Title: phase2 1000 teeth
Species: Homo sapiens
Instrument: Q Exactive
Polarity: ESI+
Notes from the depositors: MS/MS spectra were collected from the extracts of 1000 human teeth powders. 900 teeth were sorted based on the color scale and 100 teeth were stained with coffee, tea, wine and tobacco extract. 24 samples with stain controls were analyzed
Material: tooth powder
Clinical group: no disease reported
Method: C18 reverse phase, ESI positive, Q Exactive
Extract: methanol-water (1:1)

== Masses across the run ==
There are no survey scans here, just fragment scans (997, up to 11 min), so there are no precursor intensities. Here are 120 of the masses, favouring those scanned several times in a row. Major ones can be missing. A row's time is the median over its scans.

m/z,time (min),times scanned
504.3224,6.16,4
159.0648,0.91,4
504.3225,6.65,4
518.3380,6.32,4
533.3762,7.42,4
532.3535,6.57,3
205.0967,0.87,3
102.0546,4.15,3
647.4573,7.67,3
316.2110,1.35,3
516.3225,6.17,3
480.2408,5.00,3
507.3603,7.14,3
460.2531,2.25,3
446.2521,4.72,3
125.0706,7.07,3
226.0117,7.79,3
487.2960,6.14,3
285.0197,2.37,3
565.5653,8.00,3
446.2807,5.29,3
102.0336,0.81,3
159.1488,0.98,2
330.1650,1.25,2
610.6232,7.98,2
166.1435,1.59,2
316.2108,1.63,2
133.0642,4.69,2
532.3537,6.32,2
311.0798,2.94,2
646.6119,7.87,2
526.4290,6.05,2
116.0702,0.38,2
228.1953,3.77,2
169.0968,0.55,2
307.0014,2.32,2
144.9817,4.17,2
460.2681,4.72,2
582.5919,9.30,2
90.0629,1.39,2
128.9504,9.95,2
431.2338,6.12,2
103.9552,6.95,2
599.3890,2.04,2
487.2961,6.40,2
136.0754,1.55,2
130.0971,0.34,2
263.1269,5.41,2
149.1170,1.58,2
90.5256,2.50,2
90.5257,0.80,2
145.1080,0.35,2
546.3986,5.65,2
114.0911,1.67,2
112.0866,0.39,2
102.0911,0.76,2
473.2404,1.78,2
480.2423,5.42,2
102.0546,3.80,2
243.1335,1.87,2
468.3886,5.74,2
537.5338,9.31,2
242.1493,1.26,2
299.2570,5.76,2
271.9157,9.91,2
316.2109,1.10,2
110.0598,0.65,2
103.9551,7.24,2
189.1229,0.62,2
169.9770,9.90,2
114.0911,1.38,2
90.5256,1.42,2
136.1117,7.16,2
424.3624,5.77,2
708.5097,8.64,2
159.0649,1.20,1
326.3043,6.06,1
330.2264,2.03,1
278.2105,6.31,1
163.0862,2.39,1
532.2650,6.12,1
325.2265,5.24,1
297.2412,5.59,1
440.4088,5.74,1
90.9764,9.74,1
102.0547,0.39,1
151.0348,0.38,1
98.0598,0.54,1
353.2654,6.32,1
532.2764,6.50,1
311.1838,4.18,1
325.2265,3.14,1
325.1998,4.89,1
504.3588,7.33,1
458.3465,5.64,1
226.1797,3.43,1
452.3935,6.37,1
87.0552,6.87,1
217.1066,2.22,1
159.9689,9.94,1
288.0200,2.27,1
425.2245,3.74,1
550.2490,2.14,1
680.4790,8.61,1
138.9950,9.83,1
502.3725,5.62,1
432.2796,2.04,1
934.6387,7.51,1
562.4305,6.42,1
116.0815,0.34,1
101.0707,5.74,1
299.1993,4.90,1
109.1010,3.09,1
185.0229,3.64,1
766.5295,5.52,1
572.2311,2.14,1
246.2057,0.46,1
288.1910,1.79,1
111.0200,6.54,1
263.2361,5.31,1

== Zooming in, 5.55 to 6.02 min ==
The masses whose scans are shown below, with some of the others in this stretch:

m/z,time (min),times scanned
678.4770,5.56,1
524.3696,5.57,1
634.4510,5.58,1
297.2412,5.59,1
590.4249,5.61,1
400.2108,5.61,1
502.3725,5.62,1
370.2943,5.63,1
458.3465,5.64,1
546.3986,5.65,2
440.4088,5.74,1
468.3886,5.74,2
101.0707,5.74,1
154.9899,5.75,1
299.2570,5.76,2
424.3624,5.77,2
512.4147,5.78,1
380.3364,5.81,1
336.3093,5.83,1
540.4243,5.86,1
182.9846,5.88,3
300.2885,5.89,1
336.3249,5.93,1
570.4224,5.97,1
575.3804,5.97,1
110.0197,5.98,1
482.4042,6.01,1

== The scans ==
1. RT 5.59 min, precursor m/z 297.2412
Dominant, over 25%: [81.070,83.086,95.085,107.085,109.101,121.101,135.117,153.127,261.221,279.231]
Probably FA 18:2;O, C18H32O3, as [M+H]+.
Peak assignments: m/z 279.231 C18H31O2+ (H2O lost); m/z 261.221 C18H29O+ (2 H2O lost); m/z 153.127 C10H17O+ (C8H16O2 lost); m/z 135.117 C10H15+ (C8H18O3 lost); m/z 121.101 C9H13+ (C9H20O3 lost); m/z 109.101 C8H13+ (C10H20O3 lost); m/z 107.085 C8H11+ (C10H22O3 lost); m/z 95.085 C7H11+; m/z 83.086 C6H11+; m/z 81.070 C6H9+

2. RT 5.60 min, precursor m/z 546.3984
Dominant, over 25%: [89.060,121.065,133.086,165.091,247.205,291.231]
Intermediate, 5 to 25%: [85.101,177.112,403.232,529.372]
[M+NH4]+ of C29H52O8; a weak lead is CCCCCCCCCc1ccc(OCCOCCOCCOCCOCCOCCOCCO)cc1 or something close to it. Likely class: Benzene and substituted derivatives.
Peak assignments: m/z 529.372 C29H53O8+ (NH3 lost); m/z 403.232 C20H35O8+ (C9H21N lost); m/z 291.231 C19H31O2+; m/z 247.205 C17H27O+; m/z 165.091 C10H13O2+; m/z 121.065 C8H9O+; m/z 85.101 C6H13+
Possible structures for C29H52O8 [M+NH4]+ (probability): CCCCCCCCCc1ccc(OCCOCCOCCOCCOCCOCCOCCO)cc1 (22%); CCCCCCC(C)(C)c1ccc(OCCOCCOCCOCCOCCOCCOCCO)cc1 (18%); other (60%)

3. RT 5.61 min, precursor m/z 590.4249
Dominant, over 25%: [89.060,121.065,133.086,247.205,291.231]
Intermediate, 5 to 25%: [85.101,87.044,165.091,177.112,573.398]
[M+NH4]+ of C31H56O9; a weak lead is CCCCCCCCCc1ccc(OCCOCCOCCOCCOCCOCCOCCOCCO)cc1 or something close to it. Likely class: Phenol ethers.
Peak assignments: m/z 573.398 C31H57O9+ (NH3 lost); m/z 291.231 C19H31O2+; m/z 247.205 C17H27O+; m/z 165.091 C10H13O2+; m/z 121.065 C8H9O+; m/z 87.044 C4H7O2+; m/z 85.101 C6H13+
Possible structures for C31H56O9 [M+NH4]+ (probability): CCCCCCCCCc1ccc(OCCOCCOCCOCCOCCOCCOCCOCCO)cc1 (30%); CCCCCCC(C)(C)c1ccc(OCCOCCOCCOCCOCCOCCOCCOCCO)cc1 (20%); other (50%)

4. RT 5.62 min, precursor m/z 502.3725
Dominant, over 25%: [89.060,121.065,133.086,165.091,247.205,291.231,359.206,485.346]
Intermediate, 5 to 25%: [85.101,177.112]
C27H52NO7+; most likely C27H48O7 as [M+NH4]+. No structure assigned. Likely class: Benzene and substituted derivatives.
Peak assignments: m/z 485.346 C27H49O7+ (NH3 lost); m/z 359.206 C18H31O7+ (C9H21N lost); m/z 247.205 C17H27O+; m/z 165.091 C10H13O2+; m/z 121.065 C8H9O+; m/z 85.101 C6H13+
Possible structures for C27H48O7 [M+NH4]+ (probability): CCCCCCC(C)(C)c1ccc(OCCOCCOCCOCCOCCOCCO)cc1 (21%); CCCCCCCCCc1ccc(OCCOCCOCCOCCOCCOCCO)cc1 (14%); other (65%)

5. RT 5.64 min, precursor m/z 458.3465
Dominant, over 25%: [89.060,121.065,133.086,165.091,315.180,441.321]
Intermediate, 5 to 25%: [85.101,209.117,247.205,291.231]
C25H48NO6+; most likely C25H44O6 as [M+NH4]+. No structure assigned. Likely class: Benzene and substituted derivatives.
Peak assignments: m/z 441.321 C25H45O6+ (NH3 lost); m/z 315.180 C16H27O6+ (C9H21N lost); m/z 247.205 C17H27O+; m/z 209.117 C12H17O3+; m/z 165.091 C10H13O2+; m/z 121.065 C8H9O+; m/z 85.101 C6H13+
Possible structures for C25H44O6 [M+NH4]+ (probability): CCCCCCC(C)(C)c1ccc(OCCOCCOCCOCCOCCO)cc1 (28%); CCCCCCCCCc1ccc(OCCOCCOCCOCCOCCO)cc1 (14%); other (58%)

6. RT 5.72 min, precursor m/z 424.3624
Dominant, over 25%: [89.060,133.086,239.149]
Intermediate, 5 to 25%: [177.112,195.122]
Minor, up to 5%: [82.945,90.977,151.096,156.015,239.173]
Likely Laureth-5, CCCCCCCCCCCCOCCOCCOCCOCCOCCO or a close isomer (C22H46O6, [M+NH4]+). Likely class: Organooxygen compounds.
Peak assignments: m/z 239.149 C10H23O6+ (C12H27N lost); m/z 195.122 C8H19O5+
Possible structures for C22H46O6 [M+NH4]+ (probability): Laureth-5, CCCCCCCCCCCCOCCOCCOCCOCCOCCO (49%); CCCCCCCCCCC(C)OCCOCCOCCOCCOCCO (17%); CCCCCCCCCC(CC)OCCOCCOCCOCCOCCO (9%); CCCCCCCC(CCCC)OCCOCCOCCOCCOCCO (4%); other (21%)

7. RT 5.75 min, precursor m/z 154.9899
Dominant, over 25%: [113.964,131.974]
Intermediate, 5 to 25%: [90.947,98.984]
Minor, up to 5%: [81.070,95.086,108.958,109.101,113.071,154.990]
Reads as inorganic or metal-containing ion.

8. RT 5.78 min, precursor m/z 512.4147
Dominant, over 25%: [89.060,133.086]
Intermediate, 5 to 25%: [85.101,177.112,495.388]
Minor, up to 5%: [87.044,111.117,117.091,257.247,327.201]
Likely Dodecylheptaglycol, CCCCCCCCCCCCOCCOCCOCCOCCOCCOCCOCCO or a close isomer (C26H54O8, [M+NH4]+). Likely class: Organooxygen compounds.
Peak assignments: m/z 495.388 C26H55O8+ (NH3 lost); m/z 327.201 C14H31O8+ (C12H27N lost); m/z 257.247 C16H33O2+; m/z 177.112 C8H17O4+; m/z 133.086 C6H13O3+; m/z 111.117 C8H15+; m/z 89.060 C4H9O2+; m/z 87.044 C4H7O2+; m/z 85.101 C6H13+

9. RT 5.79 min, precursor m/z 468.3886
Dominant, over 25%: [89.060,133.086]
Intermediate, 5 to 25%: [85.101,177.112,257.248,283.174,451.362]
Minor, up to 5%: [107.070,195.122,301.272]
C24H54NO7+; most likely C24H50O7 as [M+NH4]+. No structure assigned. Likely class: Organooxygen compounds.
Peak assignments: m/z 451.362 C24H51O7+ (NH3 lost); m/z 283.174 C12H27O7+ (C12H27N lost); m/z 257.248 C16H33O2+; m/z 107.070 C4H11O3+; m/z 85.101 C6H13+
Possible structures for C24H50O7 [M+NH4]+ (probability): Hexaethylene glycol monododecyl ether, CCCCCCCCCCCCOCCOCCOCCOCCOCCOCCO (38%); CCCCCCCCCCC(C)OCCOCCOCCOCCOCCOCCO (in silico) (5%); other (57%)

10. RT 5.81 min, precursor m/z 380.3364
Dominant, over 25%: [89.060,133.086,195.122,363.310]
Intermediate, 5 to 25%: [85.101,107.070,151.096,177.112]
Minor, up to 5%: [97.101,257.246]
Likely 3,6,9,12-Tetraoxatetracosan-1-ol, CCCCCCCCCCCCOCCOCCOCCOCCO or a close isomer (C20H42O5, [M+NH4]+). Likely class: Organooxygen compounds.
Peak assignments: m/z 363.310 C20H43O5+ (NH3 lost); m/z 195.122 C8H19O5+ (C12H27N lost); m/z 151.096 C6H15O4+; m/z 107.070 C4H11O3+; m/z 85.101 C6H13+

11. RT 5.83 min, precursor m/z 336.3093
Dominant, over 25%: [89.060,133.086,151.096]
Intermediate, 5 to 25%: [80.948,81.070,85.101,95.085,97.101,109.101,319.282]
Likely Triethylene Glycol Monododecyl Ether, CCCCCCCCCCCCOCCOCCOCCO or a close isomer (C18H38O4, [M+NH4]+). Likely class: Organooxygen compounds.
Peak assignments: m/z 151.096 C6H15O4+ (C12H27N lost); m/z 109.101 C8H13+; m/z 97.101 C7H13+; m/z 95.085 C7H11+; m/z 85.101 C6H13+; m/z 81.070 C6H9+

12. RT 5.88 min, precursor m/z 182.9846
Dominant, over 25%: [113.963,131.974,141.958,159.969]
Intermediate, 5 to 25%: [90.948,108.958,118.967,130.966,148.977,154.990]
Reads as inorganic or metal-containing ion.

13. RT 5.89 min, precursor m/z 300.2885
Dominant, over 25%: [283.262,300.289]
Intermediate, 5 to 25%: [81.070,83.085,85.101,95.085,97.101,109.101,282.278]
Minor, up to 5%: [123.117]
Likely Palmitoylethanolamide, CCCCCCCCCCCCCCCC(=O)NCCO or a close isomer (C18H37NO2, [M+H]+). Likely class: Organonitrogen compounds.
Peak assignments: m/z 300.289 C18H38NO2+ precursor; m/z 283.262 C18H35O2+ (NH3 lost); m/z 282.278 C18H36NO+ (H2O lost); m/z 123.117 C9H15+; m/z 109.101 C8H13+; m/z 97.101 C7H13+; m/z 95.085 C7H11+; m/z 85.101 C6H13+; m/z 83.085 C6H11+; m/z 81.070 C6H9+

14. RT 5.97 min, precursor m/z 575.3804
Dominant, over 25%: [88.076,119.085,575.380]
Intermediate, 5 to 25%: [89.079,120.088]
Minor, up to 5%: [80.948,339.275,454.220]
Likely Antioxidant 1024, CC(C)(C)c1cc(CCC(=O)NNC(=O)CCc2cc(C(C)(C)C)c(O)c(C(C)(C)C)c2)cc(C(C)(C)C)c1O (C34H52N2O4, [M+Na]+). Likely class: Benzene and substituted derivatives. Another ion of the same compound would help confirm this.
Peak assignments: m/z 575.380 C34H52N2NaO4+ precursor; m/z 119.085 C9H11+; m/z 88.076 C4H10NO+

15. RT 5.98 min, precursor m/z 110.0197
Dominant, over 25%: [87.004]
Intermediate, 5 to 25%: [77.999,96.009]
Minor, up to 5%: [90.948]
Reads as inorganic or metal-containing ion. A better scan would help confirm this.

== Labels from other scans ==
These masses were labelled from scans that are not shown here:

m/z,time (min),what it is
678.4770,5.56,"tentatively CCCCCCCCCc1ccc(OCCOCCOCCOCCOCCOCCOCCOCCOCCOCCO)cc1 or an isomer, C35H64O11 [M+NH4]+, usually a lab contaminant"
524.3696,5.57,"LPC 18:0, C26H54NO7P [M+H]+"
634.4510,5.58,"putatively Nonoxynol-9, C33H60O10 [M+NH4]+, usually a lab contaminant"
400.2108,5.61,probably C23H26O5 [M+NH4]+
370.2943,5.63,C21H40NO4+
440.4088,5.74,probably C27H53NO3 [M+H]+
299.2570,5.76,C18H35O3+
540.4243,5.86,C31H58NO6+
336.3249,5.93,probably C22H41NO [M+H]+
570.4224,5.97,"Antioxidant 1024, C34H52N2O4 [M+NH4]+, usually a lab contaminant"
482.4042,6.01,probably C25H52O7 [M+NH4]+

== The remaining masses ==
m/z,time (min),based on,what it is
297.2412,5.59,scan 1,"likely FA 18:2;O, C18H32O3 [M+H]+"
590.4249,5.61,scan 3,"tentatively CCCCCCCCCc1ccc(OCCOCCOCCOCCOCCOCCOCCOCCO)cc1 or an isomer, C31H56O9 [M+NH4]+, usually a lab contaminant"
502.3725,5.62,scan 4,"probably C27H48O7 [M+NH4]+, in a PEG-type series, so probably a contaminant"
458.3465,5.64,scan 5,"probably C25H44O6 [M+NH4]+, in a PEG-type series, so probably a contaminant"
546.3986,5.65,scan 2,"tentatively CCCCCCCCCc1ccc(OCCOCCOCCOCCOCCOCCOCCO)cc1 or an isomer, C29H52O8 [M+NH4]+, usually a lab contaminant"
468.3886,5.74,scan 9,"probably C24H50O7 [M+NH4]+, in a PEG-type series, so probably a contaminant"
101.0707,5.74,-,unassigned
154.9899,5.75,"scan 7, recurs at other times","probably an inorganic or metal-containing ion (perhaps background, or a peak's tail)"
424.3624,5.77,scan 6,"likely Laureth-5 or an isomer, C22H46O6 [M+NH4]+, usually a lab contaminant"
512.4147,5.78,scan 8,"likely Dodecylheptaglycol or an isomer, C26H54O8 [M+NH4]+, usually a lab contaminant"
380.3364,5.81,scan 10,"likely 3,6,9,12-Tetraoxatetracosan-1-ol or an isomer, C20H42O5 [M+NH4]+, usually a lab contaminant"
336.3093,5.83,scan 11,"likely Triethylene Glycol Monododecyl Ether or an isomer, C18H38O4 [M+NH4]+, usually a lab contaminant"
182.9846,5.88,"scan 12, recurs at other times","probably an inorganic or metal-containing ion (perhaps background, or a peak's tail)"
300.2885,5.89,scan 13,"likely Palmitoylethanolamide or an isomer, C18H37NO2 [M+H]+"
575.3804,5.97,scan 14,"likely Antioxidant 1024, C34H52N2O4 [M+Na]+, usually a lab contaminant"
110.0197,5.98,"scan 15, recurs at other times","probably an inorganic or metal-containing ion (perhaps background, or a peak's tail)"